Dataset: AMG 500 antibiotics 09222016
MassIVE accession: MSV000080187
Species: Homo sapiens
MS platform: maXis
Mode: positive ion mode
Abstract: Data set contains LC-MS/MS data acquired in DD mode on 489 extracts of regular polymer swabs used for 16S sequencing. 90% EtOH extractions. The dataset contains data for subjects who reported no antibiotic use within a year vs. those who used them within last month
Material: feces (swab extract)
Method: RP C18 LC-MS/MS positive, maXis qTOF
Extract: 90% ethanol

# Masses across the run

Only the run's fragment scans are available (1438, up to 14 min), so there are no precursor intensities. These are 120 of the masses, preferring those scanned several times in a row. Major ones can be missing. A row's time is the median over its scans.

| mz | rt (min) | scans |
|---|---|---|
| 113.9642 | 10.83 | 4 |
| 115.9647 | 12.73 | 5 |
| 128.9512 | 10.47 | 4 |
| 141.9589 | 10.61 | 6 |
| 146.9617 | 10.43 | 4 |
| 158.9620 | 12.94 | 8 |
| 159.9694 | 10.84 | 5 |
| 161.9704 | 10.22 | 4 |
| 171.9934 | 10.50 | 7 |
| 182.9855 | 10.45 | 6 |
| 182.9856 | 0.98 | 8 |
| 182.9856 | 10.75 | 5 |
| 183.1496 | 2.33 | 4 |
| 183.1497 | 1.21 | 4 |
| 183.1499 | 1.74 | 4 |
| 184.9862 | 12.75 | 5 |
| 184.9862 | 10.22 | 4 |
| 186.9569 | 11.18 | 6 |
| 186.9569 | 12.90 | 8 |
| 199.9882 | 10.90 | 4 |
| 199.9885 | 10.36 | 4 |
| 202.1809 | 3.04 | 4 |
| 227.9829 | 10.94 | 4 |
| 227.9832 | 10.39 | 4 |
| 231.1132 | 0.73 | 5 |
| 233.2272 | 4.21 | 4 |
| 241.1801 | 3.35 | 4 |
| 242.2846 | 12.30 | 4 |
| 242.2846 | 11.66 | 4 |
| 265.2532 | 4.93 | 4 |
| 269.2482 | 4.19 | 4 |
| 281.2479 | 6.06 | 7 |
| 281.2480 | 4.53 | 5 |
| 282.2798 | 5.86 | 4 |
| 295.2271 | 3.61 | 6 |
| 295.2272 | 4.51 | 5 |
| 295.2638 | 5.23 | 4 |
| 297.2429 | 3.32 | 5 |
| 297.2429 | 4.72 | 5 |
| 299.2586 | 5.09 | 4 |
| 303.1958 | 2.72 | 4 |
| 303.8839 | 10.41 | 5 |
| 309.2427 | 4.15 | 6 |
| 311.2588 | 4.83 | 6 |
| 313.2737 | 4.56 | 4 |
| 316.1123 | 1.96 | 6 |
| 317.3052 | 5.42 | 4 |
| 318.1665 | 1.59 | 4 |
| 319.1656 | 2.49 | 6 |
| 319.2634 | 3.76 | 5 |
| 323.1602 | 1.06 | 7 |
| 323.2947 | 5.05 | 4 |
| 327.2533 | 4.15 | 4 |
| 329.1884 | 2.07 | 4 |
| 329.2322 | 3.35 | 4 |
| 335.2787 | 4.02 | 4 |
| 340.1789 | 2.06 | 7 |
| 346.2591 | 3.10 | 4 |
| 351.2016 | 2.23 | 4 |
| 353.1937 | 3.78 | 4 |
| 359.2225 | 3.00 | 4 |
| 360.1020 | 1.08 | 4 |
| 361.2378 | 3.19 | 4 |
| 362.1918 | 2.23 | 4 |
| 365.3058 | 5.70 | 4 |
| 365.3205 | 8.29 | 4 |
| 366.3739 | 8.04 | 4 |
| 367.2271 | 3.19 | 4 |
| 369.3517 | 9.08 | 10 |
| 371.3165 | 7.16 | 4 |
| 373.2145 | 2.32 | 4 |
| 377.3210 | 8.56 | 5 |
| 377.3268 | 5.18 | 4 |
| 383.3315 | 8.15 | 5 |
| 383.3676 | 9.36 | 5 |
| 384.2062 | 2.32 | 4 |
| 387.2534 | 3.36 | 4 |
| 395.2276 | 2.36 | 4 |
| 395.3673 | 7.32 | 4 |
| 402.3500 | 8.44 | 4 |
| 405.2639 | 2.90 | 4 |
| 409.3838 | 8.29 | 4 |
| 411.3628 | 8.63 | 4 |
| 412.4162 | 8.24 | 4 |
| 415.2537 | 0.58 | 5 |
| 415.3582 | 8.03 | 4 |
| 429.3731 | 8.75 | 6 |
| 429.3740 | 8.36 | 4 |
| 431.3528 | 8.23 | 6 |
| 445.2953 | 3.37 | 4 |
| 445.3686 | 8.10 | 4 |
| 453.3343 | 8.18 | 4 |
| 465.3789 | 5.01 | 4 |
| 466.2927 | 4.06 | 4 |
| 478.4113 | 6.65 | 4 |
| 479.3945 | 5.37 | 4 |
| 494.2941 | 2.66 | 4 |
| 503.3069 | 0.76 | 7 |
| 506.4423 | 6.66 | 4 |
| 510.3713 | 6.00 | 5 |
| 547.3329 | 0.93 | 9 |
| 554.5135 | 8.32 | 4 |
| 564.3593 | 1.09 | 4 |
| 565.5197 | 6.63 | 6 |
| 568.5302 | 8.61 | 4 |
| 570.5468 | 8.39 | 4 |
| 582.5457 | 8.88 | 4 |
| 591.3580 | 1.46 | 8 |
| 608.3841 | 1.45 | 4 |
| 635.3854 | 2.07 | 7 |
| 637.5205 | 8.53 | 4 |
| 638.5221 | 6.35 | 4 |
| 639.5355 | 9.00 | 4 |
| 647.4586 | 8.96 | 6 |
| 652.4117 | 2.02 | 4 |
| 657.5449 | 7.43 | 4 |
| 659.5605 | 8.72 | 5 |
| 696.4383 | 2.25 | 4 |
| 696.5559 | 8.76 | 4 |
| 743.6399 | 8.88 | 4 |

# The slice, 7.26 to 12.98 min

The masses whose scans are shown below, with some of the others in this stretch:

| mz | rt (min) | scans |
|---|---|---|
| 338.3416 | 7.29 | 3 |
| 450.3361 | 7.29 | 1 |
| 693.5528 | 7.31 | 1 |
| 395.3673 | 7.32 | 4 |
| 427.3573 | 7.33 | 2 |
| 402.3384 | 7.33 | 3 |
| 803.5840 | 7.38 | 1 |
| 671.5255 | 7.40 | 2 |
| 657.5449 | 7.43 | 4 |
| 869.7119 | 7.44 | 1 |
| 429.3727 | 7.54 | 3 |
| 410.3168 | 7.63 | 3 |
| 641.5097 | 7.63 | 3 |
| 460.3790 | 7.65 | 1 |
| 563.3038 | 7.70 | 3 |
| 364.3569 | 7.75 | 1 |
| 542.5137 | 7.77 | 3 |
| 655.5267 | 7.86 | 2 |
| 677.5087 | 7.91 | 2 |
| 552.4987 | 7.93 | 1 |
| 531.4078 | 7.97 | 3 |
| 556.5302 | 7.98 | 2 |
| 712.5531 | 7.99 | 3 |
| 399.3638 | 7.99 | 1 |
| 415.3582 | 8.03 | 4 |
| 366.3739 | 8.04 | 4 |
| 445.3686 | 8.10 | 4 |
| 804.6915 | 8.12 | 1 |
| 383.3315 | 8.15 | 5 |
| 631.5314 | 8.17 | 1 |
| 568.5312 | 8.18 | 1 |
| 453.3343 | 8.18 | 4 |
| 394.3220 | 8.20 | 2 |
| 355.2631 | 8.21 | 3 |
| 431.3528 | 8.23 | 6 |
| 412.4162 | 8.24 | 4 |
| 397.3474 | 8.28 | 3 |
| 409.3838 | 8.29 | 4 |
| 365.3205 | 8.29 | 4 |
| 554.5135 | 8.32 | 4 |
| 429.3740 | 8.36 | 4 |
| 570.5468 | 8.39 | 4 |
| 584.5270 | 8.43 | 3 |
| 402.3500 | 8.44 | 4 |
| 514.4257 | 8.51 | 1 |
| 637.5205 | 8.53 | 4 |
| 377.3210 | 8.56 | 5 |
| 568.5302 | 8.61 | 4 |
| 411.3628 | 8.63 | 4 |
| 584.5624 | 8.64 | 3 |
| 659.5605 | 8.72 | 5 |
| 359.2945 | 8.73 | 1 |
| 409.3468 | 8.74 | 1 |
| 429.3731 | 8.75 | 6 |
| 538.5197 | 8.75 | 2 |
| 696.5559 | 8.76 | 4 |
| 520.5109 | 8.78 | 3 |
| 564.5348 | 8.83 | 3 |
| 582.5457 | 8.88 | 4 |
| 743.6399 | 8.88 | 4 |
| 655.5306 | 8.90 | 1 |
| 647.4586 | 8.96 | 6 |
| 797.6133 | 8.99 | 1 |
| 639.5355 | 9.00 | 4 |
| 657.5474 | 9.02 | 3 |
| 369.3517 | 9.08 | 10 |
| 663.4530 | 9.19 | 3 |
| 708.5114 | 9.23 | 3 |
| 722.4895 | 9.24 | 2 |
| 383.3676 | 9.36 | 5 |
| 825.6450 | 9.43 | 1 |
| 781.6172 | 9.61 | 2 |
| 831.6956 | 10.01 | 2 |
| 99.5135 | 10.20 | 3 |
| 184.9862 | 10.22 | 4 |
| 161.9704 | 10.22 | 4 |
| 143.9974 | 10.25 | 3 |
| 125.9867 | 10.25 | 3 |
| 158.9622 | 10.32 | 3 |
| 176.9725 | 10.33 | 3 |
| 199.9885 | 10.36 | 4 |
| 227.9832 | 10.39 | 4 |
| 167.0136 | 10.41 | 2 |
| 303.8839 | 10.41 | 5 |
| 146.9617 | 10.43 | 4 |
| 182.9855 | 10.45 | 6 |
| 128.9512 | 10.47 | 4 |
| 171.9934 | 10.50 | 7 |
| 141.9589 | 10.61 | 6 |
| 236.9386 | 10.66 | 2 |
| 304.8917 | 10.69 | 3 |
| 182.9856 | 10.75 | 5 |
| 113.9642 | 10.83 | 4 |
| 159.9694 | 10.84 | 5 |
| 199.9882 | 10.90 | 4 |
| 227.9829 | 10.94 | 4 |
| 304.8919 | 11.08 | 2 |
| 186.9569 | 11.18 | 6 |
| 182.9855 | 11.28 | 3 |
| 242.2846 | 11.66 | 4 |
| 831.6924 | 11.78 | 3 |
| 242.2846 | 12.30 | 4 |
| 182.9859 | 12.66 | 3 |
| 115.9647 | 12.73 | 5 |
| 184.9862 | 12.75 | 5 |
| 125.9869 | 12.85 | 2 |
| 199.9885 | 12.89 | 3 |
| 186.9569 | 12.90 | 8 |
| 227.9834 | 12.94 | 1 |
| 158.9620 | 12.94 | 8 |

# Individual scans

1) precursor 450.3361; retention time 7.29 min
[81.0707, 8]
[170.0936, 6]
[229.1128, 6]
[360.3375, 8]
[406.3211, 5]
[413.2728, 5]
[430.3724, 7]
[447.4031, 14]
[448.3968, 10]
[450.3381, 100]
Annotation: By mass alone: 81.0707 C6H9+. No confident formula. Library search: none.

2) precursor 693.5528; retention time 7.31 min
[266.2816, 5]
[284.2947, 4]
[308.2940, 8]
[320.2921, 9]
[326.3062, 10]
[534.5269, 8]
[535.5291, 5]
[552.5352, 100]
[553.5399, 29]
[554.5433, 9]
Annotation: Neutral losses: C2H8NO4P to 552.5352. Assigned ions: 552.5352 C35H70NO3+, 326.3062 C20H40NO2+. Likely the lipid PE-Cer 35:0;O3 (C37H77N2O7P, [M+H]+).

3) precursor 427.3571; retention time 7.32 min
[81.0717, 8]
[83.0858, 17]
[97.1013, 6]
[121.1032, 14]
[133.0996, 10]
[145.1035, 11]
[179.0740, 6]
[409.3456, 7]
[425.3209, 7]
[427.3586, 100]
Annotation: Neutral losses: H2O to 409.3456. Assigned ions: 409.3456 C29H45O+, 97.1013 C7H13+, 83.0858 C6H11+. Composition C29H47O2+; not identified further.

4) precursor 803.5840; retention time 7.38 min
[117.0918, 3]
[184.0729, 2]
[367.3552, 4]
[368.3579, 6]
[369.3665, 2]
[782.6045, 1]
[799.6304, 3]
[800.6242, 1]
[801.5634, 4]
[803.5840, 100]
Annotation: By mass alone: 117.0918 C6H13O2+. No confident formula. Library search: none.

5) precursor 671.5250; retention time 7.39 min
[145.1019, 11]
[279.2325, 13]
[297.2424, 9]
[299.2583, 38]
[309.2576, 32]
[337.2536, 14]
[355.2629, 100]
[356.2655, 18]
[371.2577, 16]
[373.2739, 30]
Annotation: Assigned ions: 373.2739 C24H37O3+, 371.2577 C24H35O3+, 355.2629 C24H35O2+, 337.2536 C24H33O+, 309.2576 C23H33+, 299.2583 C18H35O3+. C42H71O6+; most likely C42H70O6 as [M+H]+. No structure assigned.

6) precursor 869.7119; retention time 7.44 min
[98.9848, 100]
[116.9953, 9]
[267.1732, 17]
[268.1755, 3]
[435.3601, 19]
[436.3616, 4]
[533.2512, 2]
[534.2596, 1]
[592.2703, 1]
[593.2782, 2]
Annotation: Tentative composition C48H103O8P2+. This ion alone may not settle the call.

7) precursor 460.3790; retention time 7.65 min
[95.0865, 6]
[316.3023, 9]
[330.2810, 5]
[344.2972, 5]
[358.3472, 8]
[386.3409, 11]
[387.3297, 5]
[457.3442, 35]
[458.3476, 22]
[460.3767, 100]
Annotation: Peaks explained: 386.3409 C26H44NO+, 316.3023 C22H38N+. Tentative composition C29H50NO3+.

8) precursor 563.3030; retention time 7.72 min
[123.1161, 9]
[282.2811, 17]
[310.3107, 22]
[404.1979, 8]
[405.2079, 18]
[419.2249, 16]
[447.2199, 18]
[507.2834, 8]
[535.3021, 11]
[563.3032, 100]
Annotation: By mass alone: 123.1161 C9H15+. No confident formula. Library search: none.

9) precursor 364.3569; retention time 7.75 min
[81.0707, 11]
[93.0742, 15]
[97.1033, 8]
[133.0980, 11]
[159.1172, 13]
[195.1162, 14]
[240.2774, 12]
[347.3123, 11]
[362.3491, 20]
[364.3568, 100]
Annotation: By mass alone: 159.1172 C12H15+, 81.0707 C6H9+. No confident formula. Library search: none.

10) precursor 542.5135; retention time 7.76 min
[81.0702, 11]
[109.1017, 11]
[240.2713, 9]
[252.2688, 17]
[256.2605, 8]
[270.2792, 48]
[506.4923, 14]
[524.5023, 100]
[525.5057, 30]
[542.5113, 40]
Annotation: Fragment formulas: 524.5023 C33H66NO3+, 270.2792 C17H36NO+. C33H68NO4+; most likely C33H67NO4 as [M+H]+. No structure assigned.

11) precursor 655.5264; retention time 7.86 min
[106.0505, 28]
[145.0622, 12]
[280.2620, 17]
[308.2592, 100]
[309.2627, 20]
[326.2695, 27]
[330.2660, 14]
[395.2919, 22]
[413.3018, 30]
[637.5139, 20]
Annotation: Fragments: 637.5139 C37H69N2O6+, 413.3018 C22H41N2O5+, 395.2919 C22H39N2O4+, 326.2695 C19H36NO3+, 308.2592 C19H34NO2+, 106.0505 C3H8NO3+. C37H71N2O7+; most likely C37H70N2O7 as [M+H]+. No structure assigned. Class: Carboxylic acids and derivatives.
Chance of each structure for C37H70N2O7 [M+H]+: CC(C)CCCCCCCCCCCC(=O)OC(CCCCCCCCCCCC(C)C)CC(=O)NCC(=O)NC(CO)C(=O)O (0.45); NAGlySer 15:0/17:0, CCCCCCCCCCCCCCC(=O)OC(CCCCCCCC)CCCCCCCC(=O)NCC(=O)NC(CO)C(=O)O (0.07); something else (0.48)

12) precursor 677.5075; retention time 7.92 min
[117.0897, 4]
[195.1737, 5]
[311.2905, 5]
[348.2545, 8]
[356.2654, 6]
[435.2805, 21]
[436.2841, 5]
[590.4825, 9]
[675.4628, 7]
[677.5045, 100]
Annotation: Appears at about the same time as scan 11, and together they fit one molecule, C37H70N2O7, as [M+H]+ there and [M+Na]+ here. The ion is then C37H70N2NaO7+.

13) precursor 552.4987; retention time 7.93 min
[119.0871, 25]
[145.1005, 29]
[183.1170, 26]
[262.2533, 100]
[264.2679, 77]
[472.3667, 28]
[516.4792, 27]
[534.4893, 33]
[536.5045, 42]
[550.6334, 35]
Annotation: Assigned ions: 534.4893 C34H64NO3+, 264.2679 C18H34N+, 262.2533 C18H32N+, 145.1005 C11H13+. Composition C34H66NO4+; not identified further.

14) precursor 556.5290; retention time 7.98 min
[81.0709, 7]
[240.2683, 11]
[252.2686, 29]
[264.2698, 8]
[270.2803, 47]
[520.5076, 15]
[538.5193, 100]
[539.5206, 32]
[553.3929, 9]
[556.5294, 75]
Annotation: Assigned product ions: 538.5193 C34H68NO3+, 520.5076 C34H66NO2+, 270.2803 C17H36NO+, 264.2698 C18H34N+, 252.2686 C17H34N+, 240.2683 C16H34N+. C34H70NO4+; most likely C34H69NO4 as [M+H]+. No structure assigned. Class: Sphingolipids.

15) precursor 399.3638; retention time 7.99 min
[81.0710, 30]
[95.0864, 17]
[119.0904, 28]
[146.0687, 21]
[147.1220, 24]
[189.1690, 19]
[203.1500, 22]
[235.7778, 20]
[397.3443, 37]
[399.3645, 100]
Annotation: By mass alone: 95.0864 C7H11+, 81.0710 C6H9+. No confident formula. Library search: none.

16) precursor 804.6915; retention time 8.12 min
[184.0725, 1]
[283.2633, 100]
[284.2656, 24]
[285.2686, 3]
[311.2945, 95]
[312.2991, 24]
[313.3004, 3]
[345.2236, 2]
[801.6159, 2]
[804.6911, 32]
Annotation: Assigned product ions: 311.2945 C20H39O2+, 283.2633 C18H35O2+. Likely CCCCCCCCCCCCCCCCCC(=O)OCCOCCOCCOCCOCCOCCOC(=O)CCCCCCCCCCCCCCC or a close isomer (C46H90O9, [M+NH4]+).

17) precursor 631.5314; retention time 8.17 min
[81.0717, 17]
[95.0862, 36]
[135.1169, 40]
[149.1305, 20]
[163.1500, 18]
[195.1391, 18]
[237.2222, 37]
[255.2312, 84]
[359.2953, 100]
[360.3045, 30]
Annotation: Fragment formulas: 359.2953 C24H39O2+, 255.2312 C16H31O2+. Tentative composition C40H71O5+.

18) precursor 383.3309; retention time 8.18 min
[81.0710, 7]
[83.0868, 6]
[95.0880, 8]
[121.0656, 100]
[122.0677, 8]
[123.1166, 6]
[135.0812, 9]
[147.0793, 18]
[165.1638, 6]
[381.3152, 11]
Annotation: Fragment formulas: 135.0812 C9H11O+, 123.1166 C9H15+, 121.0656 C8H9O+, 81.0710 C6H9+. Composition C27H43O+; not identified further.

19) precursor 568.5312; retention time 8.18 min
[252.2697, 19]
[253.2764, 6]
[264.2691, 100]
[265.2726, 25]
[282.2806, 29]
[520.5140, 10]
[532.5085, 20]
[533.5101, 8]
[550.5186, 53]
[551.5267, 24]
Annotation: Assigned product ions: 550.5186 C35H68NO3+, 264.2691 C18H34N+. C35H70NO4+; most likely C35H69NO4 as [M+H]+. No structure assigned. Class: Sphingolipids.

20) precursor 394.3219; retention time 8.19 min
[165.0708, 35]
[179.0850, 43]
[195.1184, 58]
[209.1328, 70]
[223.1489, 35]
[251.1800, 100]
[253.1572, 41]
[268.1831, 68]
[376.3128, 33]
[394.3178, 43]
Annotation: Neutral losses: H2O to 376.3128. No confident formula. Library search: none.

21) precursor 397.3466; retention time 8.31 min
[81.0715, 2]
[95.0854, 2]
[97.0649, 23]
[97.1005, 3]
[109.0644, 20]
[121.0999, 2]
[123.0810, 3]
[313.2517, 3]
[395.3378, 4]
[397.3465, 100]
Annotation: Fragment formulas: 313.2517 C22H33O+, 123.0810 C8H11O+, 109.0644 C7H9O+, 97.1005 C7H13+, 97.0649 C6H9O+, 95.0854 C7H11+. C28H45O+; most likely C28H44O as [M+H]+. No structure assigned.

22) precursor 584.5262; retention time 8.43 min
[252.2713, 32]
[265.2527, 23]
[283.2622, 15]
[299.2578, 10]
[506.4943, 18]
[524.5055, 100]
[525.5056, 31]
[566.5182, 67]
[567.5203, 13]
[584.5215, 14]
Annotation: Fragments: 566.5182 C35H68NO4+, 524.5055 C33H66NO3+, 265.2527 C18H33O+. C35H70NO5+; most likely C35H69NO5 as [M+H]+. No structure assigned.

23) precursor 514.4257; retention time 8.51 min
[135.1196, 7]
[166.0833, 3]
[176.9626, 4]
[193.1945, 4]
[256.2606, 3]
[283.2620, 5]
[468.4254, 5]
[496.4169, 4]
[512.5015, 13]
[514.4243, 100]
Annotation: Neutral losses: H2O to 496.4169. Assigned ions: 496.4169 C33H54NO2+, 283.2620 C18H35O2+, 193.1945 C14H25+. Tentative composition C33H56NO3+.

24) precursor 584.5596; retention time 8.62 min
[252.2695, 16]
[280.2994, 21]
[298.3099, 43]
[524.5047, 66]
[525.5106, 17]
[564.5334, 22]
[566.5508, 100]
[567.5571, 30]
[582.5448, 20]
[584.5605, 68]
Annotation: Assigned ions: 566.5508 C36H72NO3+, 524.5047 C33H66NO3+. Lipid Cer 36:0;O3 (C36H73NO4, [M+H]+); chains and positions are not fixed.

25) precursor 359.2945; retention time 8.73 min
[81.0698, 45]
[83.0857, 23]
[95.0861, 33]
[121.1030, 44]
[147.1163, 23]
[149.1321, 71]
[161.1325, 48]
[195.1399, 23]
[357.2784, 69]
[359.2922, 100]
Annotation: By mass alone: 161.1325 C12H17+, 149.1321 C11H17+, 95.0861 C7H11+, 83.0857 C6H11+, 81.0698 C6H9+. No confident formula. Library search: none.

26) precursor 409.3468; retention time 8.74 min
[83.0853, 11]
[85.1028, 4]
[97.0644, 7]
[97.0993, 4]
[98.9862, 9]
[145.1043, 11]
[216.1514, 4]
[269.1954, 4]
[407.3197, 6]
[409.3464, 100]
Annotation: Tentative composition C29H45O+. This ion alone may not settle the call.

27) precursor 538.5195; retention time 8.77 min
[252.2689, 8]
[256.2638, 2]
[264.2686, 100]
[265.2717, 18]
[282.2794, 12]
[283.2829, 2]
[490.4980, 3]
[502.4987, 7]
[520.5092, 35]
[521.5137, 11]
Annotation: Assigned ions: 520.5092 C34H66NO2+, 502.4987 C34H64NO+, 282.2794 C18H36NO+, 264.2686 C18H34N+, 252.2689 C17H34N+. The fragments point to ceramide: Cer 18:1;O2/16:0, C34H67NO3, [M+H]+.

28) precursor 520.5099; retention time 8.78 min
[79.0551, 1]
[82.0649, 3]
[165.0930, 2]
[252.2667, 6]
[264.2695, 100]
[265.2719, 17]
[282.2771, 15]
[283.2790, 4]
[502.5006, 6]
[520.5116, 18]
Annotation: Comes out with scan 27, and together they fit one molecule, C34H67NO3, as [M+H]+ there and [M+H-H2O]+ here. So this ion is probably C34H66NO2+.

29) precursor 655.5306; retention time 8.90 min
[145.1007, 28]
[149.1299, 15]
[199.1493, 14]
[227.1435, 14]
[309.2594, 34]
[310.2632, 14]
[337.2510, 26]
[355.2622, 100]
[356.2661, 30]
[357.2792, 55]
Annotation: Assigned product ions: 357.2792 C24H37O2+, 355.2622 C24H35O2+, 309.2594 C23H33+, 227.1435 C16H19O+, 199.1493 C15H19+, 145.1007 C11H13+. C42H71O5+; most likely C42H70O5 as [M+H]+. No structure assigned.
Chance of each structure for C42H70O5 [M+H]+: 12-keto lithocholic acid-oleic acid, CCCCCCCCC=CCCCCCCCC(=O)OC1CCC2(C)C(CCC3C2CC(=O)C2(C)C(C(C)CCC(=O)O)CCC32)C1 (in silico) (0.19); something else (0.81)

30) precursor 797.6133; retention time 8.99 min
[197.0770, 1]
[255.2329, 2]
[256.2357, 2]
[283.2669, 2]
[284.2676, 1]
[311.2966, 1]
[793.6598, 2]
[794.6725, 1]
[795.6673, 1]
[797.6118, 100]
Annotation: Tentative composition C44H86NaO10+. This ion alone may not settle the call.

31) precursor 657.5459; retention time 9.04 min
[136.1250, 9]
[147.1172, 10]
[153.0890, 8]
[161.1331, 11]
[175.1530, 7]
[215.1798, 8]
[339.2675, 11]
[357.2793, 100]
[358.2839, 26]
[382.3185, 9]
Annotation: Fragment formulas: 357.2793 C24H37O2+, 339.2675 C24H35O+, 215.1798 C16H23+, 161.1331 C12H17+, 147.1172 C11H15+. C42H73O5+; most likely C42H72O5 as [M+H]+. No structure assigned. Class: Steroids and steroid derivatives.
Chance of each structure for C42H72O5 [M+H]+: CCCCCCCCC=CCCCCCCCC(=O)OC1CCC2(C)C(CCC3C2CC(O)C2(C)C(C(C)CCC(=O)O)CCC32)C1 (0.18); CCCCCCCCC=CCCCCCCCC(=O)OC1CCC2(C)C(C1)CC(O)C1C2CCC2(C)C(C(C)CCC(=O)O)CCC12 (in silico) (0.11); CCCCCCCCC=CCCCCCCCC(=O)OC1CC2CC(O)CCC2(C)C2CCC3(C)C(C(C)CCC(=O)O)CCC3C12 (0.09); something else (0.62)

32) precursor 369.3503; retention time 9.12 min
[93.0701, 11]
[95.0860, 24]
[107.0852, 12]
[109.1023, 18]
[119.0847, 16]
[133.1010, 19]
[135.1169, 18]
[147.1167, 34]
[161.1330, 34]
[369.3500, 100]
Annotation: Fragment formulas: 161.1330 C12H17+, 147.1167 C11H15+, 95.0860 C7H11+. Composition C27H45+; not identified further.

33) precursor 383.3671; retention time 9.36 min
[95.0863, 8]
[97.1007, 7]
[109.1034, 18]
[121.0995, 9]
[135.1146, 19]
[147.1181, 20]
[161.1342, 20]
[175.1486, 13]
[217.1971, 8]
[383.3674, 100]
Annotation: Composition C28H47+; not identified further. This scan alone may not settle the call.

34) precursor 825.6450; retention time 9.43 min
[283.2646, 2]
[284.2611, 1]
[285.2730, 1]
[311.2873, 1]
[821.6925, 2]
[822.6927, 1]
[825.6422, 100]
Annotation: Tentatively CCCCCCCCCCCCCCCC(=O)OCCOCCOCCOCCOCCOCCOCCOC(=O)CCCCCCCCCCCCCCC or a related isomer (C46H90O10, [M+Na]+).

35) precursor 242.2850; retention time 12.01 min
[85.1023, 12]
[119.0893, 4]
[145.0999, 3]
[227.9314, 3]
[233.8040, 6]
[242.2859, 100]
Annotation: Tentative composition C16H36N+.

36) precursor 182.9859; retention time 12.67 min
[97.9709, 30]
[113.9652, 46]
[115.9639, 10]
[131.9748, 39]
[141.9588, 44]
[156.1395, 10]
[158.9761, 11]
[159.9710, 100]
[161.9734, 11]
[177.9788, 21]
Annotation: Reads as inorganic or metal-containing ion.

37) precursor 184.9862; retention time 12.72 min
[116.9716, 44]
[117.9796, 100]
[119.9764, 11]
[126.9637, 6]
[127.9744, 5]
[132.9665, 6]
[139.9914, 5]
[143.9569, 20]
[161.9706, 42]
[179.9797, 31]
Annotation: Reads as inorganic or metal-containing ion.

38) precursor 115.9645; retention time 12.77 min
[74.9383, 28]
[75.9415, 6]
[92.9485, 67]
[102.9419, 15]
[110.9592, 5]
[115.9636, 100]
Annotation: Reads as inorganic or metal-containing ion.

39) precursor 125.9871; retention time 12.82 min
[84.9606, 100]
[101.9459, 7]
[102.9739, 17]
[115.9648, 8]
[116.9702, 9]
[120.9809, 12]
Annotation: Reads as inorganic or metal-containing ion.

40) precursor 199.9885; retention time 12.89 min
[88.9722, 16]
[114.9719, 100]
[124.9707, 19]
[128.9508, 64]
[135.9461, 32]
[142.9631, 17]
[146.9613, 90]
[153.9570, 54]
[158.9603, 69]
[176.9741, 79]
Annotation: Reads as inorganic or metal-containing ion.

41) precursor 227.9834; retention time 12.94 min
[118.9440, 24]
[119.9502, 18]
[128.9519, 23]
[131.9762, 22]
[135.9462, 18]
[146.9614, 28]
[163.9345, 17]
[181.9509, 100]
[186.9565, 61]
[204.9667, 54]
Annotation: Reads as inorganic or metal-containing ion.

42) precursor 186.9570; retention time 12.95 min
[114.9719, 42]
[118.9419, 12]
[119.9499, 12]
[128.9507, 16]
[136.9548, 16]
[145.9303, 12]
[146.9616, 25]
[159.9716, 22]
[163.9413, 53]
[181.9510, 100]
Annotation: Reads as inorganic or metal-containing ion.

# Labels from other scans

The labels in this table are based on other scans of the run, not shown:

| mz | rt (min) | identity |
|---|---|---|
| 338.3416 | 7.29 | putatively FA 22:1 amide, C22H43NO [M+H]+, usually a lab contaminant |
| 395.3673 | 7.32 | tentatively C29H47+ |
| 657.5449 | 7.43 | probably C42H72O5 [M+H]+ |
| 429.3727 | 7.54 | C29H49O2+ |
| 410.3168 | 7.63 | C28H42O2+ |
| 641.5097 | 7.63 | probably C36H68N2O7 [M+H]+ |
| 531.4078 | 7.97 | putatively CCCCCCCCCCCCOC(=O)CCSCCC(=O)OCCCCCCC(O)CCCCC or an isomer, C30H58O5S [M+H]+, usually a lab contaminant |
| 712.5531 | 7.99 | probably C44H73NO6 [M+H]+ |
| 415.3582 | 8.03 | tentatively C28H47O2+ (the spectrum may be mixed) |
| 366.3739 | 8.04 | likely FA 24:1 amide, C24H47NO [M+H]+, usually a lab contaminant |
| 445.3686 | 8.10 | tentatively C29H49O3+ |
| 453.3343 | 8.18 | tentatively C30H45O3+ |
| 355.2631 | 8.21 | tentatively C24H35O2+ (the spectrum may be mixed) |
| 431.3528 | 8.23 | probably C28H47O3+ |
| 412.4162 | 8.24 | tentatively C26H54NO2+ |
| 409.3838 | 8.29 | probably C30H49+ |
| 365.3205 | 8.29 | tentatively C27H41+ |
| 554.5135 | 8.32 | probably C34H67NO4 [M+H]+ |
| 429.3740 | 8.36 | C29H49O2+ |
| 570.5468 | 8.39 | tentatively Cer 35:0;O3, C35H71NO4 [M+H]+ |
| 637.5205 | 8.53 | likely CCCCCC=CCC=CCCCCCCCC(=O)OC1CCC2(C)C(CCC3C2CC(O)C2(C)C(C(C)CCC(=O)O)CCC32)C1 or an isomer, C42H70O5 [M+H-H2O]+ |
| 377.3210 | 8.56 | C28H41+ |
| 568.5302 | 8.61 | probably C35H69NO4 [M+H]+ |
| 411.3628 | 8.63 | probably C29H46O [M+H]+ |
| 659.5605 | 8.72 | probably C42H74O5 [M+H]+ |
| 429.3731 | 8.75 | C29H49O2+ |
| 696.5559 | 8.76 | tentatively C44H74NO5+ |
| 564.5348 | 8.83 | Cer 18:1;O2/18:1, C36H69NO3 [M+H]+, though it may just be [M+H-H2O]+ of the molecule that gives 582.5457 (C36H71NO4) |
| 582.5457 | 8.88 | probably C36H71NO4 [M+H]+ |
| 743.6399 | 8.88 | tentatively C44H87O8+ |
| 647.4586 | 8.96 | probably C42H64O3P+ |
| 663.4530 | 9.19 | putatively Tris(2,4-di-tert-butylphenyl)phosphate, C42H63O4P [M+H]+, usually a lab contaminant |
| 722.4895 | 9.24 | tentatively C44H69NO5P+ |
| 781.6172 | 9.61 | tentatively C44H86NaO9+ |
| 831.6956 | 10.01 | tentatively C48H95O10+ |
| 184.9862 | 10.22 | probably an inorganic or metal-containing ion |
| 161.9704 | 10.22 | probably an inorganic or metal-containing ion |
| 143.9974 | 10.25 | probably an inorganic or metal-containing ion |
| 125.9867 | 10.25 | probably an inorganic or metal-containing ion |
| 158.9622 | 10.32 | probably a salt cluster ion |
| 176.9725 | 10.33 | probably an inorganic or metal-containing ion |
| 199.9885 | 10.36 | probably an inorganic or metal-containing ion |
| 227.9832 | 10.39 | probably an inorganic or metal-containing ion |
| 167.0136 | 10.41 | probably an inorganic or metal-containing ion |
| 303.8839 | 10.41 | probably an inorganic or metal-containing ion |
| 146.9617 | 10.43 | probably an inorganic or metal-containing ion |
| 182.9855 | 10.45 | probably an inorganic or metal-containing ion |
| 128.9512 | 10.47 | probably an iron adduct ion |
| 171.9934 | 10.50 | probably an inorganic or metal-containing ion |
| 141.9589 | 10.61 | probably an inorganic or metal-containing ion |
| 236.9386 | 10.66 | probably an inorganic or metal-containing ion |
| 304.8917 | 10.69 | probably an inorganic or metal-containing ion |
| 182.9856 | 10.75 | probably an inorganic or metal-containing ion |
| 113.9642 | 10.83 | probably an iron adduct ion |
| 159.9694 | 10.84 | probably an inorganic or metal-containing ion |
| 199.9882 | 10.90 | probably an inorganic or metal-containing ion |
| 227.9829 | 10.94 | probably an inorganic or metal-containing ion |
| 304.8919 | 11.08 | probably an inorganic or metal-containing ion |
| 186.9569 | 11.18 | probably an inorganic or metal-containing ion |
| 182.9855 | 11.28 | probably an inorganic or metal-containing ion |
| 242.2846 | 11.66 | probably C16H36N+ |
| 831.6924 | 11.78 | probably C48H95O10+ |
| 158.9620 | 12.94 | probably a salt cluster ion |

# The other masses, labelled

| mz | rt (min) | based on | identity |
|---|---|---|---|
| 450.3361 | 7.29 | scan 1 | unknown |
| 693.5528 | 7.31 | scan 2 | likely PE-Cer 35:0;O3, C37H77N2O7P [M+H]+ |
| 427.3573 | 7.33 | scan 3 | probably C29H47O2+ |
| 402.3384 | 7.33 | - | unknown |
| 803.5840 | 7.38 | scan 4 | unknown |
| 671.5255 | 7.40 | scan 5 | probably C42H70O6 [M+H]+ |
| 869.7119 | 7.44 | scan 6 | tentatively C48H103O8P2+ |
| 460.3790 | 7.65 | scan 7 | tentatively C29H50NO3+ |
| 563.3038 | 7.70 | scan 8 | unknown |
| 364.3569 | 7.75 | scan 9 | unknown |
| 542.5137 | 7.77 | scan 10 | probably C33H67NO4 [M+H]+ |
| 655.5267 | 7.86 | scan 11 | probably C37H70N2O7 [M+H]+ |
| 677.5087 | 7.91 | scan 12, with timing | probably [M+Na]+ of the molecule that gives 655.5267 (C37H70N2O7) |
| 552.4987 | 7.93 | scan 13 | C34H66NO4+ |
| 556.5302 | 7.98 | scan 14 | probably C34H69NO4 [M+H]+ |
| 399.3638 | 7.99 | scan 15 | unknown |
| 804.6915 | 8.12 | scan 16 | likely CCCCCCCCCCCCCCCCCC(=O)OCCOCCOCCOCCOCCOCCOC(=O)CCCCCCCCCCCCCCC or an isomer, C46H90O9 [M+NH4]+, usually a lab contaminant |
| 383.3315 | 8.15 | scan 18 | C27H43O+ |
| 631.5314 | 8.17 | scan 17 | tentatively C40H71O5+ |
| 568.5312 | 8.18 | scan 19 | probably C35H69NO4 [M+H]+ |
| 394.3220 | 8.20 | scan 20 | unknown |
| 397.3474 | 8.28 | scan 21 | probably C28H44O [M+H]+ |
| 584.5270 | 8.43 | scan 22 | probably C35H69NO5 [M+H]+ |
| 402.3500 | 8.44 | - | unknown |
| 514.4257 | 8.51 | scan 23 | tentatively C33H56NO3+ |
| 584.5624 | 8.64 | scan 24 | Cer 36:0;O3, C36H73NO4 [M+H]+ |
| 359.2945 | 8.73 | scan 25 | unknown |
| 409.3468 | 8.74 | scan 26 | tentatively C29H45O+ |
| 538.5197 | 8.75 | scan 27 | Cer 18:1;O2/16:0, C34H67NO3 [M+H]+ |
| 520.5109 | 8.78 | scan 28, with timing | probably [M+H-H2O]+ of the molecule that gives 538.5197 (Cer 18:1;O2/16:0) |
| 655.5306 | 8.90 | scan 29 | probably C42H70O5 [M+H]+ |
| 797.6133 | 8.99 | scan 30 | tentatively C44H86NaO10+ |
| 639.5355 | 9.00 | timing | probably [M+H-H2O]+ of the molecule that gives 657.5474 (C42H72O5) |
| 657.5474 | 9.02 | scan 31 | probably C42H72O5 [M+H]+ |
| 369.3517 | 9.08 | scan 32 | C27H45+ |
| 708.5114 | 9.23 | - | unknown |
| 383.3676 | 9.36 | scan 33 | probably C28H47+ |
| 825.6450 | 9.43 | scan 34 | tentatively CCCCCCCCCCCCCCCC(=O)OCCOCCOCCOCCOCCOCCOCCOC(=O)CCCCCCCCCCCCCCC or an isomer, C46H90O10 [M+Na]+, usually a lab contaminant |
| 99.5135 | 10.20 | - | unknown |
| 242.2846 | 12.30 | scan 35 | tentatively C16H36N+ |
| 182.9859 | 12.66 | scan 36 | probably an inorganic or metal-containing ion |
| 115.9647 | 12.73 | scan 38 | probably an inorganic or metal-containing ion |
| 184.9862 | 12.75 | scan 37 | probably an inorganic or metal-containing ion |
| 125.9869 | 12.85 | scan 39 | probably an inorganic or metal-containing ion |
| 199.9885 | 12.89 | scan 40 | probably an inorganic or metal-containing ion |
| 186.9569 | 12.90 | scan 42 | probably an inorganic or metal-containing ion |
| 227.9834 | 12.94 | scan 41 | probably an inorganic or metal-containing ion |

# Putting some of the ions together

- At 7.86 min, 2 masses probably come from one molecule, C37H70N2O7: 655.5267 [M+H]+ and 677.5087 [M+Na]+.
- At 8.75 min, 2 masses probably come from one molecule, Cer 18:1;O2/16:0 (C34H67NO3): 538.5197 [M+H]+ and 520.5109 [M+H-H2O]+.
- At 9.02 min, 2 masses probably come from one molecule, C42H72O5: 657.5474 [M+H]+ and 639.5355 [M+H-H2O]+.